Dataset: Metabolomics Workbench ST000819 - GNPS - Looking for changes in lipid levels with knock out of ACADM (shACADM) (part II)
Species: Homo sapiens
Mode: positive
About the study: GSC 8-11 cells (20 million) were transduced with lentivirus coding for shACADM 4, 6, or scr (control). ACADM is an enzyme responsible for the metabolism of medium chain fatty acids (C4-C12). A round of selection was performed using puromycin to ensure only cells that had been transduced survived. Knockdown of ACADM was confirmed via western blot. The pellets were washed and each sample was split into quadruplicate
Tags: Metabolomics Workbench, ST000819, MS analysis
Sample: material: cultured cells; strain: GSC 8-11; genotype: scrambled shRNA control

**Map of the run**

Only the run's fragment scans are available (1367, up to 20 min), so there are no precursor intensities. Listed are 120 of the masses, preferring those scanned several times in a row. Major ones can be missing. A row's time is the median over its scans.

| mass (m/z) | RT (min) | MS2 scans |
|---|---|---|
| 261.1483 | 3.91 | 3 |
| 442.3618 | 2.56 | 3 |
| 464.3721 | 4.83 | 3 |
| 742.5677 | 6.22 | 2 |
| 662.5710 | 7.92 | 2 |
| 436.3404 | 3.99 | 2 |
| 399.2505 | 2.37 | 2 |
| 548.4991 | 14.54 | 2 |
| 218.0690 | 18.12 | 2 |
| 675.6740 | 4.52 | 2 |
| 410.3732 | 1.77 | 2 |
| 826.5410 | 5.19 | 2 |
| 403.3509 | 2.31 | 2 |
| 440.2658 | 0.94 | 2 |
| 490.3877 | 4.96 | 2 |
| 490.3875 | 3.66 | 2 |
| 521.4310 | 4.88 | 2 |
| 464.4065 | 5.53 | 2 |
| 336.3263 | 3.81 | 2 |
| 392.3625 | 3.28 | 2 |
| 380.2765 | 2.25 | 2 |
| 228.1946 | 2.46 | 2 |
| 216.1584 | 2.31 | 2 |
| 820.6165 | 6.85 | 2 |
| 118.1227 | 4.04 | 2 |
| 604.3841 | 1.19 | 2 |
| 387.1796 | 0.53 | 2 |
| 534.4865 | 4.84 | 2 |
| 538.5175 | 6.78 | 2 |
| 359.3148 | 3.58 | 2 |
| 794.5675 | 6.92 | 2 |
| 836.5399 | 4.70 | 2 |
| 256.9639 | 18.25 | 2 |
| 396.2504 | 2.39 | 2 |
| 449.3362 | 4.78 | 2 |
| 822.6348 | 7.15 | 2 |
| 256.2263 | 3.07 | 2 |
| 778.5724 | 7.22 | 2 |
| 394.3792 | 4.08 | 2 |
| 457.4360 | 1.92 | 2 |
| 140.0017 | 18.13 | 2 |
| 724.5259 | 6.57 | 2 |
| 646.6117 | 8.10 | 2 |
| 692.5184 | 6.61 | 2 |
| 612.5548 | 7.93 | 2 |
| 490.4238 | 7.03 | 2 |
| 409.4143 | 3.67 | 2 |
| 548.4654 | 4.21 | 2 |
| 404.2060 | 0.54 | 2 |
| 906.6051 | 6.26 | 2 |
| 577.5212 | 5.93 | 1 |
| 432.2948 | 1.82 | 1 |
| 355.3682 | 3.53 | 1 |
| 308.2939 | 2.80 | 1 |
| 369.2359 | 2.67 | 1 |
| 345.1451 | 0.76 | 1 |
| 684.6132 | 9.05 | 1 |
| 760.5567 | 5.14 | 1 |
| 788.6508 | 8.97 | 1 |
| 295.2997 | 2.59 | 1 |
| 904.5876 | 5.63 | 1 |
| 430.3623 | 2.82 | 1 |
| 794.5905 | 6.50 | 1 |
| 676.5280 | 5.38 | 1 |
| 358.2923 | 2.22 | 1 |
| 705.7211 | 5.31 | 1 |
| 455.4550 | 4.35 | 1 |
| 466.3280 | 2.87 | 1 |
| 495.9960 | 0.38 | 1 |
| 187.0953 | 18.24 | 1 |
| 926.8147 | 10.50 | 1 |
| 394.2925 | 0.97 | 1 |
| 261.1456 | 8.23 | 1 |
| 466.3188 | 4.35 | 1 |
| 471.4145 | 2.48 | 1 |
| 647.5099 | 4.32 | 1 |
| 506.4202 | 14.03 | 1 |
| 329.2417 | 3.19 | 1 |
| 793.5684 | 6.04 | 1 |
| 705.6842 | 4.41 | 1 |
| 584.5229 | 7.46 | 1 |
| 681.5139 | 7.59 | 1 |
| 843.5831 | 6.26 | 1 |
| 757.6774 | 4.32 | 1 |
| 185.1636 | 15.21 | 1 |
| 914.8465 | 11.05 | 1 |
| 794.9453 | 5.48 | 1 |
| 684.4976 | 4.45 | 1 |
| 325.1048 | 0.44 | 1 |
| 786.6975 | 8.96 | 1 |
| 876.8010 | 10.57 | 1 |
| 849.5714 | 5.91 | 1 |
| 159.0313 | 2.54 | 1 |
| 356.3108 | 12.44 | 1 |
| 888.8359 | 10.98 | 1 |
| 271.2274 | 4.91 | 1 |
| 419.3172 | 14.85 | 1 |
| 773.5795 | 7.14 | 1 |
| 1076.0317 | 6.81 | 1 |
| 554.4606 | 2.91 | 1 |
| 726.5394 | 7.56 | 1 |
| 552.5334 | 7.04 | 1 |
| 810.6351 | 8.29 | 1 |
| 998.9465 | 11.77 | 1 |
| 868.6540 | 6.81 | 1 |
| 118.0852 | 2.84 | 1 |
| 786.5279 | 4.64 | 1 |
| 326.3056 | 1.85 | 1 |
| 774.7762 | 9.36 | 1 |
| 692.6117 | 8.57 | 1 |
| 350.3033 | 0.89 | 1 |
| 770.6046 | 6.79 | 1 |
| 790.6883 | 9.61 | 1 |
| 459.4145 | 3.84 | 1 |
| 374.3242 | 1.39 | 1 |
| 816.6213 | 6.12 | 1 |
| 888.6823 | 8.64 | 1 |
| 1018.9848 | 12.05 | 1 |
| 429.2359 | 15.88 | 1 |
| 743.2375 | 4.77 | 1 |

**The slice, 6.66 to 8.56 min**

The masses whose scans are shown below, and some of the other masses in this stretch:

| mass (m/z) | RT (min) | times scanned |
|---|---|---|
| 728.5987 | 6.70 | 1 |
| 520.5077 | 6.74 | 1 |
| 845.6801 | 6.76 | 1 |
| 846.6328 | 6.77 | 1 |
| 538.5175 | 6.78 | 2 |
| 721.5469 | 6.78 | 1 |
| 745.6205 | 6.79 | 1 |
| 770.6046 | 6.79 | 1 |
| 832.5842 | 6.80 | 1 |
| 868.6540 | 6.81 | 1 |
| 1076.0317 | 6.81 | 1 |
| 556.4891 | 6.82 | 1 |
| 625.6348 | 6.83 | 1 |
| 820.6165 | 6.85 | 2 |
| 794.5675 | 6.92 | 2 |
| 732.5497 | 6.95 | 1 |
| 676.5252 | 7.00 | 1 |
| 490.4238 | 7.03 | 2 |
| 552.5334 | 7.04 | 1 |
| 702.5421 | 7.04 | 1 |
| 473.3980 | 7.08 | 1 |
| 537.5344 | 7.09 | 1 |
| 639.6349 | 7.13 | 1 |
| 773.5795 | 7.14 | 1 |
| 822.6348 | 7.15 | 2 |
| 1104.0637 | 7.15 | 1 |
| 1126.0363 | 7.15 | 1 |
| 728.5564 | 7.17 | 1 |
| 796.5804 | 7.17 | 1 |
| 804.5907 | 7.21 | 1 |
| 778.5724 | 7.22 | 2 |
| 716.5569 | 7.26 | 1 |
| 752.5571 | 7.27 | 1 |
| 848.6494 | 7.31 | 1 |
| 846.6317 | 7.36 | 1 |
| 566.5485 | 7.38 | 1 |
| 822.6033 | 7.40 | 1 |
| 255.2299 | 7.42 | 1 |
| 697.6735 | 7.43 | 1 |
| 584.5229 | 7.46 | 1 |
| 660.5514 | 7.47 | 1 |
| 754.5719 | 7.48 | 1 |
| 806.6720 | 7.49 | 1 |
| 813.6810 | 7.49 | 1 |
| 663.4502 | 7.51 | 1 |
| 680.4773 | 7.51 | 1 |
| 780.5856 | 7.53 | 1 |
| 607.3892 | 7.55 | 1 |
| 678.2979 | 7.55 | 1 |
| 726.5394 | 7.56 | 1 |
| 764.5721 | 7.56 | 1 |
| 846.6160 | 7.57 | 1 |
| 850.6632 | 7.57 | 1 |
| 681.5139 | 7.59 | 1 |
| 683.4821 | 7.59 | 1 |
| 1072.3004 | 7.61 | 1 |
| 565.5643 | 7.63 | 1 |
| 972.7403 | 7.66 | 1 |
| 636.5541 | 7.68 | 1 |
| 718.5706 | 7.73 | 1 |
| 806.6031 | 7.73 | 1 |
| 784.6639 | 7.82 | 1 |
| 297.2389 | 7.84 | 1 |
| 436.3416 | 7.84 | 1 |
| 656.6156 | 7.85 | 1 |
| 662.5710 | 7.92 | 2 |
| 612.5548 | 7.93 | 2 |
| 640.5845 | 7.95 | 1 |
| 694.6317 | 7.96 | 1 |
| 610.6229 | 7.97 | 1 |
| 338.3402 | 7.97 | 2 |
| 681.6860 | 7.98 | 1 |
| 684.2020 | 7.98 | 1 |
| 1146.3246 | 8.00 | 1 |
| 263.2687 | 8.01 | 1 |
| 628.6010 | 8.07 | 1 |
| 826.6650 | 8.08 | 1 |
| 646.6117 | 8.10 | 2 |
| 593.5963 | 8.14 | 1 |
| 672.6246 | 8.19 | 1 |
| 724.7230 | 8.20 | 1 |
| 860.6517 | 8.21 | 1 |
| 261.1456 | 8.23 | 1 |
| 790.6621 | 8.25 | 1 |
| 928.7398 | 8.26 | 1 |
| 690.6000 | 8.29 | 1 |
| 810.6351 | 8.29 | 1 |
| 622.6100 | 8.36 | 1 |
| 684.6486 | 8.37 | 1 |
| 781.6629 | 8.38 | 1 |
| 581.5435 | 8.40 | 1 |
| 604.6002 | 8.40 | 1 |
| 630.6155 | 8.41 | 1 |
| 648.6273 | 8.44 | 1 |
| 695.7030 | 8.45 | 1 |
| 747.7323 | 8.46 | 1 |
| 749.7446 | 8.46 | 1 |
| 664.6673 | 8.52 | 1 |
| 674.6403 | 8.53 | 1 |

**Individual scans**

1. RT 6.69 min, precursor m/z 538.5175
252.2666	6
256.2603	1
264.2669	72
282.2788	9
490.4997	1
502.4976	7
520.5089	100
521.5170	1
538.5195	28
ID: ceramide; Cer 18:1;O2/16:0; C34H67NO3; [M+H]+.
Assigned peaks: m/z 538.5195 C34H68NO3+ precursor; m/z 520.5089 C34H66NO2+ loss of H2O; m/z 502.4976 C34H64NO+ loss of 2 H2O; m/z 282.2788 C18H36NO+; m/z 264.2669 C18H34N+

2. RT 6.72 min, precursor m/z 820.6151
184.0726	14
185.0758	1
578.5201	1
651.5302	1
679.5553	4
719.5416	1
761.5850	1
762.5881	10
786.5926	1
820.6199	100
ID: Lipid: PC O-40:6 (C48H86NO7P, [M+H]+).
Assigned peaks: m/z 820.6199 C48H87NO7P+ precursor; m/z 762.5881 C46H83O6P+•; m/z 761.5850 C46H82O6P+ loss of C2H5NO; m/z 184.0726 C5H15NO4P+

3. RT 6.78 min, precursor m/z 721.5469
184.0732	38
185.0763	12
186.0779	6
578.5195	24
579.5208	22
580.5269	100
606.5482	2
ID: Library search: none. Ranked ion formulas (unconfirmed): C38H78N2O8P+, score 0.34. Neutral losses: C2H8NO4P to 580.5269.

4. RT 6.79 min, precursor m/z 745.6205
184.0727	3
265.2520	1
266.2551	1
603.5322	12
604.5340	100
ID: Likely formula C42H85N2O6P ([M+H]+, ion C42H86N2O6P+).

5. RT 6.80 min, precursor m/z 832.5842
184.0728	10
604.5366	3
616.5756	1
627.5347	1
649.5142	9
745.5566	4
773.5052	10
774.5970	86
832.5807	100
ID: Ion formula probably C46H84NNaO8P+. This ion alone may not settle the call.

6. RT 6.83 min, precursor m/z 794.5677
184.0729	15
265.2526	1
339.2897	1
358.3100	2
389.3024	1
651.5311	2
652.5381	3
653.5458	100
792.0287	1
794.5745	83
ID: Formula only (level 4): ion C45H81NO8P+; adduct uncertain.
Assigned peaks: m/z 794.5745 C45H81NO8P+ precursor; m/z 184.0729 C5H15NO4P+

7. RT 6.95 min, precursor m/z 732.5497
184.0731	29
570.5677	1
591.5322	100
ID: The ion is C40H79NO8P+. Class: Glycerophospholipids.
Assigned peaks: m/z 591.5322 C38H71O4+ loss of C2H8NO4P; m/z 184.0731 C5H15NO4P+

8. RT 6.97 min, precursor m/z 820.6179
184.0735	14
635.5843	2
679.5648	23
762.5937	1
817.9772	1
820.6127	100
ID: ether phosphatidylcholine; PC O-40:6; C48H86NO7P; [M+H]+.
Assigned peaks: m/z 820.6127 C48H87NO7P+ precursor; m/z 184.0735 C5H15NO4P+

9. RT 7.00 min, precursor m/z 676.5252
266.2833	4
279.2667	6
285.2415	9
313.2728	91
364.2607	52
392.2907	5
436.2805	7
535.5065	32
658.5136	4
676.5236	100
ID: [M+H]+ of C37H74NO7P. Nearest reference: PE O-32:1; the fit is partial. Class: ether phosphatidylethanolamine.
Assigned peaks: m/z 676.5236 C37H75NO7P+ precursor; m/z 392.2907 C20H43NO4P+; m/z 364.2607 C18H39NO4P+; m/z 313.2728 C19H37O3+; m/z 285.2415 C17H33O3+; m/z 266.2833 C18H36N+

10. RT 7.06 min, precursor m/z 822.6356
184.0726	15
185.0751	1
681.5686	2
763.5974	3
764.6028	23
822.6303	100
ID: [M+H]+ of PC O-40:5, C48H88NO7P (rule-based lipid annotation).
Assigned peaks: m/z 822.6303 C48H89NO7P+ precursor; m/z 764.6028 C46H85O6P+•; m/z 763.5974 C46H84O6P+ loss of C2H5NO; m/z 184.0726 C5H15NO4P+

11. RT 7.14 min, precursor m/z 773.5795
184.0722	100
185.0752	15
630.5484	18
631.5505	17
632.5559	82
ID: Ion formula probably C42H82N2O8P+. This ion alone may not settle the call.
Assigned peaks: m/z 184.0722 C5H15NO4P+

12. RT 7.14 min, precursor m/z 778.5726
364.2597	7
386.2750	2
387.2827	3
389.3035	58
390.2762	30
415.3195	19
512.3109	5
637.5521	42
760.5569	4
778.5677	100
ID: Level 3: related to PE O-38:6, with +C2H4 (+28.0313 Da). (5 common, 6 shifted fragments) Likely C45H80NO7P, observed as [M+H]+. The formula is firmer than the structure.
Assigned peaks: m/z 778.5677 C45H81NO7P+ precursor; m/z 415.3195 C27H43O3+; m/z 390.2762 C20H41NO4P+; m/z 389.3035 C25H41O3+; m/z 364.2597 C18H39NO4P+

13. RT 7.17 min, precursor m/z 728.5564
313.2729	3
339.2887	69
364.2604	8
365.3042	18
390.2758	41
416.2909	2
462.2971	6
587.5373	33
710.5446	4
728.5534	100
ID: Likely formula C41H78NO7P ([M+H]+, ion C41H79NO7P+). Class: Glycerophospholipids.
Assigned peaks: m/z 728.5534 C41H79NO7P+ precursor; m/z 710.5446 C41H77NO6P+ loss of H2O; m/z 587.5373 C39H71O3+ loss of C2H8NO4P; m/z 462.2971 C23H45NO6P+; m/z 390.2758 C20H41NO4P+; m/z 365.3042 C23H41O3+; m/z 364.2604 C18H39NO4P+; m/z 339.2887 C21H39O3+; m/z 313.2729 C19H37O3+

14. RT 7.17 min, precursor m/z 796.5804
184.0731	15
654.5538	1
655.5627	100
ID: The ion is C45H83NO8P+.
Assigned peaks: m/z 655.5627 C43H75O4+ loss of C2H8NO4P; m/z 184.0731 C5H15NO4P+

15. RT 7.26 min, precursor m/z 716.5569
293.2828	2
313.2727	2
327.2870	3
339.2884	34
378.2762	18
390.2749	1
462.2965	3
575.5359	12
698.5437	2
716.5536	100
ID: Likely formula C40H78NO7P ([M+H]+, ion C40H79NO7P+). Class: Glycerophospholipids.
Assigned peaks: m/z 716.5536 C40H79NO7P+ precursor; m/z 698.5437 C40H77NO6P+ loss of H2O; m/z 575.5359 C38H71O3+ loss of C2H8NO4P; m/z 462.2965 C23H45NO6P+; m/z 378.2762 C19H41NO4P+; m/z 339.2884 C21H39O3+; m/z 313.2727 C19H37O3+; m/z 293.2828 C20H37O+

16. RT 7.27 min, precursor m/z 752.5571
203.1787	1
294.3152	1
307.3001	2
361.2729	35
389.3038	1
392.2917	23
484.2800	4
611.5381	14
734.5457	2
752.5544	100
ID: Lipid PE O-38:5 (C43H78NO7P, [M+H]+); chains and positions are not fixed.
Assigned peaks: m/z 752.5544 C43H79NO7P+ precursor; m/z 734.5457 C43H77NO6P+ loss of H2O; m/z 611.5381 C41H71O3+ loss of C2H8NO4P; m/z 484.2800 C25H43NO6P+; m/z 392.2917 C20H43NO4P+; m/z 389.3038 C25H41O3+; m/z 361.2729 C23H37O3+; m/z 307.3001 C21H39O+

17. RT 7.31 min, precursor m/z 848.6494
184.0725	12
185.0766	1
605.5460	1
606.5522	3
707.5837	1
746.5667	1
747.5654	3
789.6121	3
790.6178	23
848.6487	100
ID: ether phosphatidylcholine; PC O-42:6; C50H90NO7P; [M+H]+. Only the total of carbons and double bonds is known.
Assigned peaks: m/z 848.6487 C50H91NO7P+ precursor; m/z 789.6121 C48H86O6P+ loss of C2H5NO; m/z 747.5654 C45H80O6P+ loss of C5H11NO; m/z 184.0725 C5H15NO4P+

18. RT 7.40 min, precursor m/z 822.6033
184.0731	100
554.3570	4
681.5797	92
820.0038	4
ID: The ion is C47H85NO8P+.
Assigned peaks: m/z 681.5797 C45H77O4+ loss of C2H8NO4P; m/z 554.3570 C30H53NO6P+; m/z 184.0731 C5H15NO4P+

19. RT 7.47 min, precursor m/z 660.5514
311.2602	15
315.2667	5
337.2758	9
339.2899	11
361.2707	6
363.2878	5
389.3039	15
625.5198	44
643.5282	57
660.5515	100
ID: The ion is C41H74NO5+.
Assigned peaks: m/z 660.5515 C41H74NO5+ precursor; m/z 643.5282 C41H71O5+ loss of NH3; m/z 625.5198 C41H69O4+ loss of H2O + NH3; m/z 389.3039 C25H41O3+; m/z 363.2878 C23H39O3+; m/z 339.2899 C21H39O3+; m/z 337.2758 C24H35N+•; m/z 315.2667 C22H35O+; m/z 311.2602 C22H33N+•

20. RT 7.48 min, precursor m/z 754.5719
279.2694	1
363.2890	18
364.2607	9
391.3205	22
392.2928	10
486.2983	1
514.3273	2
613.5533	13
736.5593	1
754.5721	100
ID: Likely formula C43H80NO7P ([M+H]+, ion C43H81NO7P+). Class: Glycerophospholipids.
Assigned peaks: m/z 754.5721 C43H81NO7P+ precursor; m/z 736.5593 C43H79NO6P+ loss of H2O; m/z 613.5533 C41H73O3+ loss of C2H8NO4P; m/z 514.3273 C27H49NO6P+; m/z 486.2983 C25H45NO6P+; m/z 391.3205 C25H43O3+; m/z 364.2607 C18H39NO4P+; m/z 363.2890 C23H39O3+

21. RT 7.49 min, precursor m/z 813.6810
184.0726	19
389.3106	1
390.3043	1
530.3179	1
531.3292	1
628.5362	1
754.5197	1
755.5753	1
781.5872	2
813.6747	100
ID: sphingomyelin; SM 42:2;O2; C47H93N2O6P; [M+H]+. Only the total of carbons and double bonds is known.
Assigned peaks: m/z 813.6747 C47H94N2O6P+ precursor; m/z 184.0726 C5H15NO4P+

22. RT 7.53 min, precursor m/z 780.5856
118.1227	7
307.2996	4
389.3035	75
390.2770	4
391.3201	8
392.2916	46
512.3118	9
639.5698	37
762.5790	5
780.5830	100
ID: [M+H]+ of C45H82NO7P. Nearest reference: PE O-40:5; the fit is partial.
Assigned peaks: m/z 780.5830 C45H83NO7P+ precursor; m/z 639.5698 C43H75O3+ loss of C2H8NO4P; m/z 512.3118 C27H47NO6P+; m/z 392.2916 C20H43NO4P+; m/z 389.3035 C25H41O3+; m/z 307.2996 C21H39O+

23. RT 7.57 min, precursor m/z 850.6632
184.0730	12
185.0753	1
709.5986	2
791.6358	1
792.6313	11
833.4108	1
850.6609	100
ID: ether phosphatidylcholine; PC O-42:5; C50H92NO7P; [M+H]+.
Assigned peaks: m/z 850.6609 C50H93NO7P+ precursor; m/z 184.0730 C5H15NO4P+

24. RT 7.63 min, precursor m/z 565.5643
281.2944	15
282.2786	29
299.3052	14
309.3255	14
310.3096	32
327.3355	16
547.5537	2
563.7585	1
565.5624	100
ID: The ion is C36H73N2O2+.
Assigned peaks: m/z 565.5624 C36H73N2O2+ precursor; m/z 547.5537 C36H71N2O+ loss of H2O; m/z 327.3355 C20H43N2O+; m/z 310.3096 C20H40NO+; m/z 309.3255 C20H41N2+; m/z 299.3052 C18H39N2O+; m/z 282.2786 C18H36NO+; m/z 281.2944 C18H37N2+

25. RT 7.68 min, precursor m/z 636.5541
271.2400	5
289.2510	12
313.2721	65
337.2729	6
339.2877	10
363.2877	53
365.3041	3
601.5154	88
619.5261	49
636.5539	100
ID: Level 3: DG 16:0_20:3 | C39H70O5 | [M+NH4]+.
Assigned peaks: m/z 636.5539 C39H74NO5+ precursor; m/z 619.5261 C39H71O5+ loss of NH3; m/z 601.5154 C39H69O4+ loss of H2O + NH3; m/z 363.2877 C23H39O3+; m/z 339.2877 C21H39O3+; m/z 337.2729 C21H37O3+; m/z 313.2721 C19H37O3+; m/z 289.2510 C20H33O+

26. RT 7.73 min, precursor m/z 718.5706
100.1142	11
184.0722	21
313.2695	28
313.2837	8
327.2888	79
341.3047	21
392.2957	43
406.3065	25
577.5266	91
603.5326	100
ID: Lipid PE O-35:1 (C40H80NO7P, [M+H]+); chains and positions are not fixed.
Assigned peaks: m/z 603.5326 C39H71O4+; m/z 406.3065 C21H45NO4P+; m/z 392.2957 C27H38NO+; m/z 341.3047 C21H41O3+; m/z 327.2888 C20H39O3+; m/z 184.0722 C5H15NO4P+

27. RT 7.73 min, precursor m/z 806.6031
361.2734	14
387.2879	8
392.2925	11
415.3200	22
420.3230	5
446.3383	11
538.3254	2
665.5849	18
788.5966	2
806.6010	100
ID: Likely formula C47H84NO7P ([M+H]+, ion C47H85NO7P+).
Assigned peaks: m/z 806.6010 C47H85NO7P+ precursor; m/z 788.5966 C47H83NO6P+ loss of H2O; m/z 665.5849 C45H77O3+ loss of C2H8NO4P; m/z 538.3254 C29H49NO6P+; m/z 446.3383 C24H49NO4P+; m/z 420.3230 C22H47NO4P+; m/z 415.3200 C27H43O3+; m/z 387.2879 C25H39O3+; m/z 361.2734 C23H37O3+

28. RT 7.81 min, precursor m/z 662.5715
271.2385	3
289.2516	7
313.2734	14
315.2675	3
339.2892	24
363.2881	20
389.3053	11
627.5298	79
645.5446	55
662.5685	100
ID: diacylglycerol; DG 38:4; C41H72O5; [M+NH4]+.
Assigned peaks: m/z 662.5685 C41H76NO5+ precursor; m/z 645.5446 C41H73O5+ loss of NH3; m/z 389.3053 C25H41O3+; m/z 363.2881 C23H39O3+; m/z 339.2892 C21H39O3+; m/z 313.2734 C19H37O3+; m/z 289.2516 C20H33O+

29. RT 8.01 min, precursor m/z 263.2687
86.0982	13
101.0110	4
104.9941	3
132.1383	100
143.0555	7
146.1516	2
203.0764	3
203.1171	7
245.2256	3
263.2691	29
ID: The ion is C14H35N2O2+. Class: Organonitrogen compounds. This ion alone may not settle the call.
Assigned peaks: m/z 263.2691 C14H35N2O2+ precursor; m/z 132.1383 C7H18NO+ loss of C7H17NO

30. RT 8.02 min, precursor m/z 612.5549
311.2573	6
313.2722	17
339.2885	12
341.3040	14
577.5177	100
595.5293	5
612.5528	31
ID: Likely formula C37H70O5 ([M+NH4]+, ion C37H74NO5+). Class: Glycerolipids.
Assigned peaks: m/z 612.5528 C37H74NO5+ precursor; m/z 595.5293 C37H71O5+ loss of NH3; m/z 577.5177 C37H69O4+ loss of H2O + NH3; m/z 341.3040 C21H41O3+; m/z 339.2885 C21H39O3+; m/z 313.2722 C19H37O3+; m/z 311.2573 C19H35O3+

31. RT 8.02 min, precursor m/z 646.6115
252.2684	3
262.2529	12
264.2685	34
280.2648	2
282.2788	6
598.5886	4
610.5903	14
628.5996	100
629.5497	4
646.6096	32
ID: Cer 42:3;O2, C42H79NO3, [M+H]+; ceramide by its class-specific fragments.
Assigned peaks: m/z 646.6096 C42H80NO3+ precursor; m/z 628.5996 C42H78NO2+ loss of H2O; m/z 610.5903 C42H76NO+ loss of 2 H2O; m/z 282.2788 C18H36NO+; m/z 264.2685 C18H34N+; m/z 262.2529 C18H32N+

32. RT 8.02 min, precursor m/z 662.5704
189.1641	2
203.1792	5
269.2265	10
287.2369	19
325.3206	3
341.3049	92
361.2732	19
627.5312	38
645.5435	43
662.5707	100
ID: Fragments are those of a diacylglycerol. Mass fits DG 18:0_20:4, C41H72O5, as [M+NH4]+.
Assigned peaks: m/z 662.5707 C41H76NO5+ precursor; m/z 645.5435 C41H73O5+ loss of NH3; m/z 627.5312 C41H71O4+ loss of H2O + NH3; m/z 361.2732 C23H37O3+; m/z 341.3049 C21H41O3+; m/z 287.2369 C20H31O+; m/z 269.2265 C20H29+; m/z 203.1792 C15H23+

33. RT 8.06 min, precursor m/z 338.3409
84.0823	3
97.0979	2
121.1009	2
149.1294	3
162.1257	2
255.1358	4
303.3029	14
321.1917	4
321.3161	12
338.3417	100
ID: The ion is C22H44NO+.
Assigned peaks: m/z 338.3417 C22H44NO+ precursor; m/z 321.3161 C22H41O+ loss of NH3; m/z 303.3029 C22H39+ loss of H2O + NH3; m/z 121.1009 C9H13+

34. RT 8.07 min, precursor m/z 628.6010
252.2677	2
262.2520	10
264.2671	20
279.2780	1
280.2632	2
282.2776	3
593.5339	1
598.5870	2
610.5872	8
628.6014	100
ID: Appears at about the same time as scan 31, and together they fit one molecule, C42H79NO3, as [M+H]+ there and [M+H-H2O]+ here. That would make the ion C42H78NO2+.
Assigned peaks: m/z 628.6014 C42H78NO2+ precursor; m/z 282.2776 C18H36NO+; m/z 280.2632 C18H34NO+; m/z 264.2671 C18H34N+; m/z 262.2520 C18H32N+; m/z 252.2677 C17H34N+

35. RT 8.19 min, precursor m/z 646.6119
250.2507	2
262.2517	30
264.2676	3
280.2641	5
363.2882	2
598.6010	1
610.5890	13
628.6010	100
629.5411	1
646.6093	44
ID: Likely formula C42H79NO3 ([M+H]+, ion C42H80NO3+).
Assigned peaks: m/z 646.6093 C42H80NO3+ precursor; m/z 628.6010 C42H78NO2+ loss of H2O; m/z 610.5890 C42H76NO+ loss of 2 H2O; m/z 280.2641 C18H34NO+; m/z 262.2517 C18H32N+

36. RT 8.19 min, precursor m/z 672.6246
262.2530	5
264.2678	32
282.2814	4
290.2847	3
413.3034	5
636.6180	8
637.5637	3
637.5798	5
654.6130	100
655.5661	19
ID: A weak lead: Cer 42:1;O2, C42H83NO3, [M+Na]+. This ion alone may not settle the call.
Assigned peaks: m/z 654.6130 C42H81NNaO2+ loss of H2O; m/z 264.2678 C18H34N+; m/z 262.2530 C18H32N+

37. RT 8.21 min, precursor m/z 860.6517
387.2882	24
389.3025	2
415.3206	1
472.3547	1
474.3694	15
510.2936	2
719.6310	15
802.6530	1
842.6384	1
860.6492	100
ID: A weak lead: PE O-46:7, C51H90NO7P, [M+H]+.
Assigned peaks: m/z 860.6492 C51H91NO7P+ precursor; m/z 842.6384 C51H89NO6P+ loss of H2O; m/z 474.3694 C26H53NO4P+; m/z 389.3025 C25H41O3+; m/z 387.2882 C25H39O3+

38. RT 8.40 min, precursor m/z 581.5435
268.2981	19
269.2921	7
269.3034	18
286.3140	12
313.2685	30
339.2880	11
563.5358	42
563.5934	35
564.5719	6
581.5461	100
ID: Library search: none. No confident formula. Neutral losses: H2O to 563.5358.

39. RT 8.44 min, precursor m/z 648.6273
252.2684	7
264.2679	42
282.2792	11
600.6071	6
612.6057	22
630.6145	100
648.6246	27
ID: Lipid: Cer 18:1;O2/24:1 (C42H81NO3, [M+H]+).
Assigned peaks: m/z 648.6246 C42H82NO3+ precursor; m/z 630.6145 C42H80NO2+ loss of H2O; m/z 612.6057 C42H78NO+ loss of 2 H2O; m/z 600.6071 C41H78NO+ loss of CH4O2; m/z 282.2792 C18H36NO+; m/z 264.2679 C18H34N+; m/z 252.2684 C17H34N+

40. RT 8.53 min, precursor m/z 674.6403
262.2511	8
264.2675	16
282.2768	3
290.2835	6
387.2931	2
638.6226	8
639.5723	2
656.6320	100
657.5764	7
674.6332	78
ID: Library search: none. Ranked ion formulas (unconfirmed): C44H84NO3+, score 0.89. If right, neutral C44H83NO3, [M+H]+. If C44H84NO3+: peaks explained: 656.6320 C44H82NO2+, 638.6226 C44H80NO+, 290.2835 C20H36N+, 264.2675 C18H34N+, 262.2511 C18H32N+. Neutral losses: H2O to 656.6320.

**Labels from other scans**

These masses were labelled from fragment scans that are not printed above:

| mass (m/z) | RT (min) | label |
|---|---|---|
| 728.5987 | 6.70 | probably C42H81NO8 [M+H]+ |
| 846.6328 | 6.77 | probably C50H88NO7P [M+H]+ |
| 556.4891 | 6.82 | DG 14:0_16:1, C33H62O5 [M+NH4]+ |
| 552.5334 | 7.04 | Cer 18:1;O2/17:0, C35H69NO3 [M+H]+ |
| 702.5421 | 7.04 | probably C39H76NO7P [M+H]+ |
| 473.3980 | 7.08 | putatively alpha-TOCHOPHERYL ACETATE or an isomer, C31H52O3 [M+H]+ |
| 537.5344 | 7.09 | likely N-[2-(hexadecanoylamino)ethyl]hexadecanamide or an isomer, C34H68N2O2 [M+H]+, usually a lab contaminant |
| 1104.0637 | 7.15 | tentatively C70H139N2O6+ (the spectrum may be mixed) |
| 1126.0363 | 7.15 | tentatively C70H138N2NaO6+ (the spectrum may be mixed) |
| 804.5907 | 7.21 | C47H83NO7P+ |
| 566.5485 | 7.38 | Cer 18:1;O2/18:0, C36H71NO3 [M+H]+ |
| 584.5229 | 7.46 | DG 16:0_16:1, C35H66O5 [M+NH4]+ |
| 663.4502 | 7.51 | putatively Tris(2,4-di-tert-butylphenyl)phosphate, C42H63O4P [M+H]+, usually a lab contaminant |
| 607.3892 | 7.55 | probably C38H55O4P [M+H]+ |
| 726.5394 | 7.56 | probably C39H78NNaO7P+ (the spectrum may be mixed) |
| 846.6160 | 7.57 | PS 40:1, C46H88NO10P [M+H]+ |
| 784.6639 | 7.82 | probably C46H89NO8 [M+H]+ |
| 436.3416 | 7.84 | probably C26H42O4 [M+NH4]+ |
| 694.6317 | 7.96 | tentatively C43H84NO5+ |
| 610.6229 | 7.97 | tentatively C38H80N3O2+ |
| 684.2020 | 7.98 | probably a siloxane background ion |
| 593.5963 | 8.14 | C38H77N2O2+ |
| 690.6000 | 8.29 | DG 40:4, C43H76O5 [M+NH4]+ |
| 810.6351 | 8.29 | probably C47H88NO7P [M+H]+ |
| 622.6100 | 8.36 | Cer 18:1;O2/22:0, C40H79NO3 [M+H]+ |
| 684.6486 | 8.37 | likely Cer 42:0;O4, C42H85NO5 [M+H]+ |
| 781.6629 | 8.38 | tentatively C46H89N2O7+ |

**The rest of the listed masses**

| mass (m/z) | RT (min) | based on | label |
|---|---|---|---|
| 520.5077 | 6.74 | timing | probably [M+H-H2O]+ of the molecule that gives 538.5175 (Cer 18:1;O2/16:0) |
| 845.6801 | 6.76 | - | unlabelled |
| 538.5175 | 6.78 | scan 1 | Cer 18:1;O2/16:0, C34H67NO3 [M+H]+ |
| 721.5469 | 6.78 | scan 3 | unlabelled |
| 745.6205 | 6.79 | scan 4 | probably C42H85N2O6P [M+H]+ |
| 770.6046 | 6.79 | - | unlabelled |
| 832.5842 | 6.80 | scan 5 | tentatively C46H84NNaO8P+ |
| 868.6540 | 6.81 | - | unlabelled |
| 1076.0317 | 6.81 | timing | probably [2M+H]+ of the molecule that gives 538.5175 (Cer 18:1;O2/16:0) |
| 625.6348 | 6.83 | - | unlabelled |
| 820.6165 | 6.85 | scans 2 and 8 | PC O-40:6, C48H86NO7P [M+H]+ |
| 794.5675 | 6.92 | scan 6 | C45H81NO8P+ |
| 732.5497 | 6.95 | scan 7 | C40H79NO8P+ |
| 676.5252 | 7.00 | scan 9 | tentatively PE O-32:1 or an isomer, C37H74NO7P [M+H]+ |
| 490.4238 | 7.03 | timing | probably [M+NH4]+ of the molecule that gives 473.3980 (putatively alpha-TOCHOPHERYL ACETATE or an isomer) |
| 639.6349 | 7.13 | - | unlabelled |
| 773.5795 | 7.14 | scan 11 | tentatively C42H82N2O8P+ |
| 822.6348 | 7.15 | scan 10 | PC O-40:5, C48H88NO7P [M+H]+ |
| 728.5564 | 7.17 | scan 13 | probably C41H78NO7P [M+H]+ |
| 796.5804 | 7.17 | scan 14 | C45H83NO8P+ |
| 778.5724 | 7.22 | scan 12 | probably C45H80NO7P [M+H]+ |
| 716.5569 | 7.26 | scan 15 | probably C40H78NO7P [M+H]+ |
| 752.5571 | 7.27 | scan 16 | PE O-38:5, C43H78NO7P [M+H]+ |
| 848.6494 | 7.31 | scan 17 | PC O-42:6, C50H90NO7P [M+H]+ |
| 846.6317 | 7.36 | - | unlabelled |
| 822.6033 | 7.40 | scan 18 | C47H85NO8P+ |
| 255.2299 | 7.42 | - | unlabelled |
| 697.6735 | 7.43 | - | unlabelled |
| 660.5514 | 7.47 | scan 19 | C41H74NO5+ |
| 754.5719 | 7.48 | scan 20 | probably C43H80NO7P [M+H]+ |
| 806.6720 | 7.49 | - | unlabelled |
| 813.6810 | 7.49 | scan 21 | SM 42:2;O2, C47H93N2O6P [M+H]+ |
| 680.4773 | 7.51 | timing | probably [M+NH4]+ of the molecule that gives 663.4502 (putatively Tris(2,4-di-tert-butylphenyl)phosphate), usually a lab contaminant |
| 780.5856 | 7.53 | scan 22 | tentatively PE O-40:5 or an isomer, C45H82NO7P [M+H]+ |
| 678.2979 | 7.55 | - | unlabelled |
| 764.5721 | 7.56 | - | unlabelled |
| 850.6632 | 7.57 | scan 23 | PC O-42:5, C50H92NO7P [M+H]+ |
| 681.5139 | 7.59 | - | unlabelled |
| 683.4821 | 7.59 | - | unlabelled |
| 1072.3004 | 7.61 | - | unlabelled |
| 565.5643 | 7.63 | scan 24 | C36H73N2O2+ |
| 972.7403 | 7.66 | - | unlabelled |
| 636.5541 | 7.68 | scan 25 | DG 16:0_20:3, C39H70O5 [M+NH4]+ |
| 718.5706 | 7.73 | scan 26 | PE O-35:1, C40H80NO7P [M+H]+ |
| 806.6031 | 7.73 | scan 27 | probably C47H84NO7P [M+H]+ |
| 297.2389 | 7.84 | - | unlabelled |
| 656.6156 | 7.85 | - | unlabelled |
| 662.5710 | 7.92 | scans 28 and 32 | DG 38:4, C41H72O5 [M+NH4]+ |
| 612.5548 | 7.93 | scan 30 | probably C37H70O5 [M+NH4]+ |
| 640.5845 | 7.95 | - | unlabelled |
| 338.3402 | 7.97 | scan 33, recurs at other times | C22H44NO+ (perhaps background, or a peak's tail) |
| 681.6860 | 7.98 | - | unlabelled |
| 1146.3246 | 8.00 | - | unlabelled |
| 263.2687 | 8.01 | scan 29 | probably C14H35N2O2+ |
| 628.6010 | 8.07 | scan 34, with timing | probably [M+H-H2O]+ of the molecule that gives 646.6117 (Cer 42:3;O2) |
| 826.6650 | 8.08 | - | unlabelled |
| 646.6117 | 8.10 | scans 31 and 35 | Cer 42:3;O2, C42H79NO3 [M+H]+ |
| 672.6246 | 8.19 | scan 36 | tentatively Cer 42:1;O2, C42H83NO3 [M+Na]+ |
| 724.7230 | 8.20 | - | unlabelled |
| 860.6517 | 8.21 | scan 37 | tentatively PE O-46:7, C51H90NO7P [M+H]+ |
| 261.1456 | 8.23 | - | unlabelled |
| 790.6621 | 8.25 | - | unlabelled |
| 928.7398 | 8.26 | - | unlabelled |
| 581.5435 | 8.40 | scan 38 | unlabelled |
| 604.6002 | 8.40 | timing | probably [M+H-H2O]+ of the molecule that gives 622.6100 (Cer 18:1;O2/22:0) |
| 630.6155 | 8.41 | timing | probably [M+H-H2O]+ of the molecule that gives 648.6273 (Cer 18:1;O2/24:1) |
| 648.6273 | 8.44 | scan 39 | Cer 18:1;O2/24:1, C42H81NO3 [M+H]+ |
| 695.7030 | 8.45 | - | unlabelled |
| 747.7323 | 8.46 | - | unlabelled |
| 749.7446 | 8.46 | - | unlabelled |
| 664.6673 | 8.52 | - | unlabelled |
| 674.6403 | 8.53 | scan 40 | unlabelled |

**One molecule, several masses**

- At 6.78 min, 3 masses probably come from one molecule, Cer 18:1;O2/16:0 (C34H67NO3): 538.5175 [M+H]+, 520.5077 [M+H-H2O]+ and 1076.0317 [2M+H]+.
- At 7.08 min, 2 masses probably come from one molecule, putatively alpha-TOCHOPHERYL ACETATE or an isomer (C31H52O3): 473.3980 [M+H]+ and 490.4238 [M+NH4]+.
- At 7.51 min, 2 masses probably come from one molecule, putatively Tris(2,4-di-tert-butylphenyl)phosphate (C42H63O4P), usually a lab contaminant: 663.4502 [M+H]+ and 680.4773 [M+NH4]+.
- At 8.10 min, 2 masses probably come from one molecule, Cer 42:3;O2 (C42H79NO3): 646.6117 [M+H]+ and 628.6010 [M+H-H2O]+.
- At 8.36 min, 2 masses probably come from one molecule, Cer 18:1;O2/22:0 (C40H79NO3): 622.6100 [M+H]+ and 604.6002 [M+H-H2O]+.
- At 8.44 min, 2 masses probably come from one molecule, Cer 18:1;O2/24:1 (C42H81NO3): 648.6273 [M+H]+ and 630.6155 [M+H-H2O]+.